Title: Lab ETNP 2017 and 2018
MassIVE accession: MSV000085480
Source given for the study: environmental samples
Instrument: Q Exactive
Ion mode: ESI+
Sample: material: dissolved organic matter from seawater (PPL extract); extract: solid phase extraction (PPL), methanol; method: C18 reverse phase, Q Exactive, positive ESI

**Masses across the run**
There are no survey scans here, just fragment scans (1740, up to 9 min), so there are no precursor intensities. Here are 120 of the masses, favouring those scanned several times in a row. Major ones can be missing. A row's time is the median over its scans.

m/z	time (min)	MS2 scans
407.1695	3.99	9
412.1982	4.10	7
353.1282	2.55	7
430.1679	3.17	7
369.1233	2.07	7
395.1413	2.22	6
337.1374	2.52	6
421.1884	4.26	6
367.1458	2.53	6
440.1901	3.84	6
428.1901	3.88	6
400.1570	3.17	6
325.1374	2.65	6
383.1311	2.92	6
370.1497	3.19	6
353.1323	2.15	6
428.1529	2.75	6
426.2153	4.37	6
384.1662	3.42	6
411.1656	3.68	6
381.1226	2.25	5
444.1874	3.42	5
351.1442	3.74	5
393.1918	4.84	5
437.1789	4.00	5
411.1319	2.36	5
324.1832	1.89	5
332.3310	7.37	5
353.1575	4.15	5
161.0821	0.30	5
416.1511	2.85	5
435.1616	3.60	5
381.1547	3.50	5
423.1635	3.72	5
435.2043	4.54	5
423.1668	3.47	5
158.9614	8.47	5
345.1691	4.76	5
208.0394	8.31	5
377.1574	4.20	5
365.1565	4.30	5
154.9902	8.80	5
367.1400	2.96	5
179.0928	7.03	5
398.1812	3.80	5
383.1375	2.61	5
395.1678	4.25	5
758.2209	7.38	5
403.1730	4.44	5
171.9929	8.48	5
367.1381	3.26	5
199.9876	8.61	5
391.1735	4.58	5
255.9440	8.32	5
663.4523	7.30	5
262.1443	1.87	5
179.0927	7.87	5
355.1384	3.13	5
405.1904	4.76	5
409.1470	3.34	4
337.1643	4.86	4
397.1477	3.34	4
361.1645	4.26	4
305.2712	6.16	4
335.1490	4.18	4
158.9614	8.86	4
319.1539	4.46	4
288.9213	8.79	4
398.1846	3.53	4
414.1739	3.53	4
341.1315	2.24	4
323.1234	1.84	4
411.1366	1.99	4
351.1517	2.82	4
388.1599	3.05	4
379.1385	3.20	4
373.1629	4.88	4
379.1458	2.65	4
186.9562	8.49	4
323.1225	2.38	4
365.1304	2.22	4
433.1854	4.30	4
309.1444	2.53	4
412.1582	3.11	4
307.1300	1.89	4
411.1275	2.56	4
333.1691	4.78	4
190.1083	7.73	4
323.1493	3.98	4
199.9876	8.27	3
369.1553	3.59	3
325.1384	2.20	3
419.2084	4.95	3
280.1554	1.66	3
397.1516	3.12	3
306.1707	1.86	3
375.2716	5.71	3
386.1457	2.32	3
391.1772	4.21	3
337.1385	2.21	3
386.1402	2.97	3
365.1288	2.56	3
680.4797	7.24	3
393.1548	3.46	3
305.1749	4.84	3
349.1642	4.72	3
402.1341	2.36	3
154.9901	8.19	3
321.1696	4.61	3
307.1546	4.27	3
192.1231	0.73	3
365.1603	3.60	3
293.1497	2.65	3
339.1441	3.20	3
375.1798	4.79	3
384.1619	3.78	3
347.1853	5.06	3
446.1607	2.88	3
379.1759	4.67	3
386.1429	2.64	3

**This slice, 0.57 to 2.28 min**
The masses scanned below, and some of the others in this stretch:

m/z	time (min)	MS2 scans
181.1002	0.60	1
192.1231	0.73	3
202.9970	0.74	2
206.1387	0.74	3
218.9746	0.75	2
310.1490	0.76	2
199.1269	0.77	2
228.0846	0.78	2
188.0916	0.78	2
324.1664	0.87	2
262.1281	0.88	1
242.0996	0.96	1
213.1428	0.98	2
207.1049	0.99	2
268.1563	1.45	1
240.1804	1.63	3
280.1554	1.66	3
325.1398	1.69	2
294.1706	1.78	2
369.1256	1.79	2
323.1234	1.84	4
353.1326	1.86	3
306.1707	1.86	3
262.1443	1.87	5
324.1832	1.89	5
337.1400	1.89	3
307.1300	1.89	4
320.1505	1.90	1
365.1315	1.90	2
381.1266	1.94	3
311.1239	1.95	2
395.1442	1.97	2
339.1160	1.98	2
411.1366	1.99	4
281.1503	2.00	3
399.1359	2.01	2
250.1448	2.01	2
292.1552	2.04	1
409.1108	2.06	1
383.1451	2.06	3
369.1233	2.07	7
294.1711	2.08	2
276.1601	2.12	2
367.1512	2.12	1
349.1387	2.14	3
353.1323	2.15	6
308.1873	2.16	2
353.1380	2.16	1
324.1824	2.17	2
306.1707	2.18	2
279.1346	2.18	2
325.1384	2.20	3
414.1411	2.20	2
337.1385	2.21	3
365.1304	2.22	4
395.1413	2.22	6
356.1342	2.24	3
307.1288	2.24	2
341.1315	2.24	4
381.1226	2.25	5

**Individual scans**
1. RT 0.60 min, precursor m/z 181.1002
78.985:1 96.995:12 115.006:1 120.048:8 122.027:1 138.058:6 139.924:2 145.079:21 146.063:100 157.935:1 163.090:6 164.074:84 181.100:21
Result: C6H17N2O2S+; most likely C6H16N2O2S as [M+H]+. No structure assigned.
Peaks: 181.100 C6H17N2O2S+ (precursor); 164.074 C6H14NO2S+ (loss of NH3); 163.090 C6H15N2OS+ (loss of H2O); 146.063 C6H12NOS+ (loss of H2O + NH3); 145.079 C6H13N2S+ (loss of 2 H2O); 138.058 C4H12NO2S+ (loss of C2H5N); 120.048 C4H10NOS+ (loss of C2H7NO)

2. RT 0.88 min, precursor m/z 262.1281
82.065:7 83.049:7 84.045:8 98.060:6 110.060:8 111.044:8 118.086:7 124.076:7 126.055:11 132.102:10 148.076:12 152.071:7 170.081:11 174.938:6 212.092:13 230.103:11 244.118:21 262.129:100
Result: Composition C11H20NO6+; not identified further.
Ranked candidates for C11H19NO6 [M+H]+: Mycosporine serinol, COC1=C(NC(CO)CO)CC(O)(CO)CC1=O, p=0.20; other, p=0.80
Peaks: 262.129 C11H20NO6+ (precursor); 244.118 C11H18NO5+ (loss of H2O); 230.103 C10H16NO5+ (loss of CH4O); 212.092 C10H14NO4+; 170.081 C8H12NO3+ (loss of C3H8O3); 152.071 C8H10NO2+; 148.076 C9H10NO+; 132.102 C6H14NO2+; 126.055 C6H8NO2+; 124.076 C7H10NO+; 118.086 C5H12NO2+; 111.044 C6H7O2+; 110.060 C6H8NO+; 98.060 C5H8NO+; 84.045 C4H6NO+; 83.049 C5H7O+; 82.065 C5H8N+

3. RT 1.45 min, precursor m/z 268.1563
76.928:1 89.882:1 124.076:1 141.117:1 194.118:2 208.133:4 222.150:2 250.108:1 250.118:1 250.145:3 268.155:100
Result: Neutral losses: H2O to 250.145. By mass alone: 124.076 C7H10NO+. No confident formula. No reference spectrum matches.

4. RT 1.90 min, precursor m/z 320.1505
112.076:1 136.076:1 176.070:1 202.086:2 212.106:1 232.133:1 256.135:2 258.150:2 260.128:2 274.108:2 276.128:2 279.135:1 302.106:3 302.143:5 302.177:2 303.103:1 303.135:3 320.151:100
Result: Neutral losses: C2H6O to 274.108, C2H4O2 to 260.128, CH2O2 + H2O to 256.135. By mass alone: 136.076 C8H10NO+, 112.076 C6H10NO+. Often a marker: 136.076 (tyrosine immonium); isomers are possible. No confident formula. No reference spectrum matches.

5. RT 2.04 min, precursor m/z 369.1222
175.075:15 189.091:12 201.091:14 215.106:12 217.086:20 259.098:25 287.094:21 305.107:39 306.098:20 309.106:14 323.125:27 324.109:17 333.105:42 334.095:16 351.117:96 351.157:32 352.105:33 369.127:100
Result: Neutral losses: CH2O2 + H2O to 305.107. No confident formula. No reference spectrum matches.

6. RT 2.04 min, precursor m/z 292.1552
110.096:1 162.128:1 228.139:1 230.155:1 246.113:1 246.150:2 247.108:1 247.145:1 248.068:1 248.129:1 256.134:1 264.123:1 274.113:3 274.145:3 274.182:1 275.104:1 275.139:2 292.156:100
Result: Composition C16H22NO4+; not identified further.

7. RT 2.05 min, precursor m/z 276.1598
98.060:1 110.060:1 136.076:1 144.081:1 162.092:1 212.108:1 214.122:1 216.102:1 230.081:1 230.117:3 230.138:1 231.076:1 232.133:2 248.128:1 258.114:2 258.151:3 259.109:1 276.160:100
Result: Best ion formula, uncertain: C16H22NO3+. This scan alone may not settle the call.
Ranked candidates for C16H21NO3 [M+H]+: Annotine, CC12CC34C5CCCN3CC=CC4(O)C1CC5OC2=O, p=0.07; O=C1CC2=C(CCCN3CCC4=CCC(O)CC423)CO1, p=0.06; Annotinine, CC1CC23C4CCCN2CC2OC2C13C1CC4OC1=O, p=0.03; other, p=0.84
Peaks: 276.160 C16H22NO3+ (precursor); 248.128 C14H18NO3+ (loss of C2H4); 232.133 C14H18NO2+ (loss of C2H4O); 230.117 C14H16NO2+ (loss of C2H6O); 216.102 C13H14NO2+ (loss of C3H8O); 214.122 C14H16NO+ (loss of C2H6O2); 212.108 C14H14NO+; 162.092 C10H12NO+; 144.081 C10H10N+; 136.076 C8H10NO+; 110.060 C6H8NO+; 98.060 C5H8NO+

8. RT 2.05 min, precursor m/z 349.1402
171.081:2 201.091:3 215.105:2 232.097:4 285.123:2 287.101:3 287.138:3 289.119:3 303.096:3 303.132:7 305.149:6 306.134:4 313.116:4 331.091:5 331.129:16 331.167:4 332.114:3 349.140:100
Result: Best ion formula, uncertain: C17H21N2O6+. This scan alone may not settle the call.
Peaks: 349.140 C17H21N2O6+ (precursor); 331.129 C17H19N2O5+ (loss of H2O); 306.134 C16H20NO5+ (loss of HNCO); 305.149 C16H21N2O4+ (loss of CO2); 289.119 C15H17N2O4+ (loss of C2H4O2); 285.123 C16H17N2O3+ (loss of CH2O2 + H2O); 232.097 C13H14NO3+; 201.091 C13H13O2+; 171.081 C12H11O+

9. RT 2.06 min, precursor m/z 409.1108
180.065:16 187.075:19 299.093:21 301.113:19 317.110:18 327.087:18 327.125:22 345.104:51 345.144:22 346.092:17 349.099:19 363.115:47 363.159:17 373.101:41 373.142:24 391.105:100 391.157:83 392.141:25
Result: No confident formula. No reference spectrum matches.

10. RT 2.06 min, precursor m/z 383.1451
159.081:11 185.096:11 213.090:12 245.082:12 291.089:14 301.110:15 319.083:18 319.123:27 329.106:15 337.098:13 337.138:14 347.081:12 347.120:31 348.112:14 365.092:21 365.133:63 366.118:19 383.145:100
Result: Best ion formula, uncertain: C17H23N2O8+.
Peaks: 383.145 C17H23N2O8+ (precursor); 366.118 C17H20NO8+ (loss of NH3); 365.133 C17H21N2O7+ (loss of H2O); 245.082 C14H13O4+; 213.090 C14H13O2+; 185.096 C13H13O+; 159.081 C11H11O+

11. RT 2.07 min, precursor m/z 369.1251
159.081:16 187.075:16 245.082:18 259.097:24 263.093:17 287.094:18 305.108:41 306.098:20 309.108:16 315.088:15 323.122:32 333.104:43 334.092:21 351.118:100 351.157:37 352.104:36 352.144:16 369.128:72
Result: Likely metal adduct ion.

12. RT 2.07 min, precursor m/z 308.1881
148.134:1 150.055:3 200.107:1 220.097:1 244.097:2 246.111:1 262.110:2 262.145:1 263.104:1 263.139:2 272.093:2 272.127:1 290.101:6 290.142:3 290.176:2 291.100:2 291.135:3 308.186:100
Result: Neutral losses: C2H6O to 262.145. No confident formula. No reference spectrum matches.

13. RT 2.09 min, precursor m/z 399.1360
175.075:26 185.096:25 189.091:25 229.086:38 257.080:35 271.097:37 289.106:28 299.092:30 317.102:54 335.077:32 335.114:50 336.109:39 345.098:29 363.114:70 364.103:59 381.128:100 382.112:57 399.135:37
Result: No confident formula. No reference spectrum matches.

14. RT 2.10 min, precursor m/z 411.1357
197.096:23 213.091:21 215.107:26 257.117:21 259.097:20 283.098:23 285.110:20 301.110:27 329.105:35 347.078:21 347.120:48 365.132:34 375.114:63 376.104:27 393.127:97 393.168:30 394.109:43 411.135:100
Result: Neutral losses: NH3 to 394.109, 2 H2O to 375.114, CH2O2 + H2O to 347.120. No confident formula. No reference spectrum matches.

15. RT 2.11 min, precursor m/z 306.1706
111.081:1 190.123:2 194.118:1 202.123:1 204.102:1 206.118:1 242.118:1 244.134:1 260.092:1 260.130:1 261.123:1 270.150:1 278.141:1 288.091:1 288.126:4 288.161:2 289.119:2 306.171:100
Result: Composition C17H24NO4+; not identified further. This scan alone may not settle the call.

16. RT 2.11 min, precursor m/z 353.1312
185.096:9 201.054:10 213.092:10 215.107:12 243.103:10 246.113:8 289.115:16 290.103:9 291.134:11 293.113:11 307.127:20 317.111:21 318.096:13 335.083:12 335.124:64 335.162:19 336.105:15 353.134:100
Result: Reads as calcium adduct ion (CaC11H27N3O5S+).

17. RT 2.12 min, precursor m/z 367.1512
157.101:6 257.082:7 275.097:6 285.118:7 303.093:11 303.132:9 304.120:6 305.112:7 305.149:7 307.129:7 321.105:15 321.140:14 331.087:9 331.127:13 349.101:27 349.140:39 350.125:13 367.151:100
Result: Best ion formula, uncertain: C17H23N2O7+. This scan alone may not settle the call.
Peaks: 367.151 C17H23N2O7+ (precursor); 349.140 C17H21N2O6+ (loss of H2O); 307.129 C15H19N2O5+ (loss of C2H4O2); 305.149 C16H21N2O4+ (loss of CH2O3); 305.112 C15H17N2O5+ (loss of C2H6O2); 303.132 C13H21NO7+•; 257.082 C15H13O4+; 157.101 C12H13+

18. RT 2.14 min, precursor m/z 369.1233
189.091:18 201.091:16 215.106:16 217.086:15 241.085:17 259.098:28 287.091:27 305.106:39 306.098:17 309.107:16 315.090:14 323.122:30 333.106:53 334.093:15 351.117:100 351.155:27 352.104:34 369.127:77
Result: Likely metal adduct ion.

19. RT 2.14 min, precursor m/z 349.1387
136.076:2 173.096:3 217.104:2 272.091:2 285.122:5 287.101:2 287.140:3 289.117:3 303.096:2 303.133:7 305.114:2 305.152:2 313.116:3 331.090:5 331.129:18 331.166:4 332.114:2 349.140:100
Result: Best ion formula, uncertain: C17H21N2O6+.
Peaks: 349.140 C17H21N2O6+ (precursor); 331.129 C17H19N2O5+ (loss of H2O); 305.114 C15H17N2O5+ (loss of C2H4O); 303.133 C16H19N2O4+ (loss of CH2O2); 287.140 C16H19N2O3+ (loss of CH2O3); 272.091 C15H14NO4+ (loss of C2H7NO2); 173.096 C12H13O+; 136.076 C8H10NO+

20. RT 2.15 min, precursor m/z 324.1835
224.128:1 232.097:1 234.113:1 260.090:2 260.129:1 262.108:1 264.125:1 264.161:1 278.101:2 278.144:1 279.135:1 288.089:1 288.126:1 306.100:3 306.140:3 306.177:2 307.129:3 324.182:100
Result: No confident formula. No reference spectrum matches.

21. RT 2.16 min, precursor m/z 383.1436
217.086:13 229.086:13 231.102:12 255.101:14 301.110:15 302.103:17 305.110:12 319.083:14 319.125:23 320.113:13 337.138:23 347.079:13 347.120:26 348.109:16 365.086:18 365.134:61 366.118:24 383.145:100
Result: Best ion formula, uncertain: C17H23N2O8+.
Peaks: 383.145 C17H23N2O8+ (precursor); 366.118 C17H20NO8+ (loss of NH3); 365.134 C17H21N2O7+ (loss of H2O); 348.109 C17H18NO7+ (loss of H2O + NH3); 337.138 C16H21N2O6+ (loss of CH2O2); 320.113 C16H18NO6+ (loss of CH5NO2); 305.110 C12H19NO8+•; 302.103 C16H16NO5+; 255.101 C16H15O3+; 231.102 C14H15O3+; 229.086 C14H13O3+; 217.086 C13H13O3+

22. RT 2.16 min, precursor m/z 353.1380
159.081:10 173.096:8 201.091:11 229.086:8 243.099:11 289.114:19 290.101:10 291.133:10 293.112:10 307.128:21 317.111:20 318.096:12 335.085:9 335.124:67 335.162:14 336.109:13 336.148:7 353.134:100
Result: Likely metal adduct ion.

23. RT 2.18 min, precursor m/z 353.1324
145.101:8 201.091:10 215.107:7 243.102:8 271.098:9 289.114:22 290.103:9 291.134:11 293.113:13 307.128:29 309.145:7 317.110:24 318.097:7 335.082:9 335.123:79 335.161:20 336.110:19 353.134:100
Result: Reads as calcium adduct ion (CaC11H27N3O5S+).

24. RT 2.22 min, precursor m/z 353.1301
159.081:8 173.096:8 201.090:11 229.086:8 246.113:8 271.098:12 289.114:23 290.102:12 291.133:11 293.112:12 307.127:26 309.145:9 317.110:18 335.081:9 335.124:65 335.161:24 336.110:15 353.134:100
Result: Reads as calcium adduct ion (CaC16H26N2O2Cl+).

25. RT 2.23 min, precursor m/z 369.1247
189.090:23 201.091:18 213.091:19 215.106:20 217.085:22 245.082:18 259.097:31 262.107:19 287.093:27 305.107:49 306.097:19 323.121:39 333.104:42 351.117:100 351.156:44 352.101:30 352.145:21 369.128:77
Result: Neutral losses: 2 H2O to 333.104. No confident formula. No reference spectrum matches.

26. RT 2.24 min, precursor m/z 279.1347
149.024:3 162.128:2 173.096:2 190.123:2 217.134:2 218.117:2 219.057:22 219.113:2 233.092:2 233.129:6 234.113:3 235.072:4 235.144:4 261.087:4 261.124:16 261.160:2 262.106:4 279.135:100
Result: Best ion formula, uncertain: C14H19N2O4+. This scan alone may not settle the call.
Peaks: 279.135 C14H19N2O4+ (precursor); 261.124 C14H17N2O3+ (loss of H2O); 235.144 C13H19N2O2+ (loss of CO2); 235.072 C11H11N2O4+ (loss of C3H8); 234.113 C13H16NO3+ (loss of CH3NO); 233.129 C13H17N2O2+ (loss of CH2O2); 233.092 C12H13N2O3+ (loss of C2H6O); 219.113 C12H15N2O2+ (loss of C2H4O2); 218.117 C13H16NO2+ (loss of CH3NO2); 217.134 C13H17N2O+ (loss of CH2O3); 190.123 C12H16NO+ (loss of C2H3NO3); 173.096 C12H13O+; 162.128 C11H16N+; 149.024 C8H5O3+

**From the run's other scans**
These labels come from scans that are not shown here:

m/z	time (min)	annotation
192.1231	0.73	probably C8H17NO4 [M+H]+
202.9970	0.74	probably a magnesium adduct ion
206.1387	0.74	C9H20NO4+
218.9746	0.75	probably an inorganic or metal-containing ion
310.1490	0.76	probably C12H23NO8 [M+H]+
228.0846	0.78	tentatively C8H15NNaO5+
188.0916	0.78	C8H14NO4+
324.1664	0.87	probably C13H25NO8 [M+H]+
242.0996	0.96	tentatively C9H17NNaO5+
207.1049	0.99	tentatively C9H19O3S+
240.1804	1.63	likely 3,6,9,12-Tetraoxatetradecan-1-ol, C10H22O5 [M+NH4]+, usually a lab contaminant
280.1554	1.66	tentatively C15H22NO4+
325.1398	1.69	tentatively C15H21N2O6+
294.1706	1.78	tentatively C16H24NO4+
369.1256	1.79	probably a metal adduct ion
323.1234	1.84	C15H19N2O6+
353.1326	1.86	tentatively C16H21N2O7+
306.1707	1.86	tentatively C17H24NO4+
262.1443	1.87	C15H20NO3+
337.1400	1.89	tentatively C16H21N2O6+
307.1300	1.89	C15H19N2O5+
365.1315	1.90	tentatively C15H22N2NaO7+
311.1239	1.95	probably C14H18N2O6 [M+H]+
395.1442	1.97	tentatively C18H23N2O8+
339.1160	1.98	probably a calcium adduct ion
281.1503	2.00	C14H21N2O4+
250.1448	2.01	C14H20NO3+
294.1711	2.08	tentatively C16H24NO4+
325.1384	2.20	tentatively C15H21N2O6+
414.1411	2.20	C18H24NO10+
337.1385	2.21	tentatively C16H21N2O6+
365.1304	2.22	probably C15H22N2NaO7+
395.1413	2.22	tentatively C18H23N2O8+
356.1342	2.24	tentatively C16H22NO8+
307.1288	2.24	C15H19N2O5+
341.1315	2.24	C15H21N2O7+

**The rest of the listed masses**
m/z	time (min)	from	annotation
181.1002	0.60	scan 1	probably C6H16N2O2S [M+H]+
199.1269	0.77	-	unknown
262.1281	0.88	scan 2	C11H20NO6+
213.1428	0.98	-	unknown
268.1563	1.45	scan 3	unknown
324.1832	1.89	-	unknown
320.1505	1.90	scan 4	unknown
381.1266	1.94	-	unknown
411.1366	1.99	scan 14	unknown
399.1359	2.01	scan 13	unknown
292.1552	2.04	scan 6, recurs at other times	probably C16H22NO4+ (perhaps background, or a peak's tail)
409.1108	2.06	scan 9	unknown
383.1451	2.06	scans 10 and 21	tentatively C17H23N2O8+
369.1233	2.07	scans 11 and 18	probably a metal adduct ion
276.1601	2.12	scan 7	tentatively C16H22NO3+
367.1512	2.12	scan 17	tentatively C17H23N2O7+
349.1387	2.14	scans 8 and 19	tentatively C17H21N2O6+
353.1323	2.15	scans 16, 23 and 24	probably a calcium adduct ion
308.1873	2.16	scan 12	unknown
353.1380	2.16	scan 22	probably a metal adduct ion
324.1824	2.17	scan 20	unknown
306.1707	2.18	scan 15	probably C17H24NO4+
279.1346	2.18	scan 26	tentatively C14H19N2O4+
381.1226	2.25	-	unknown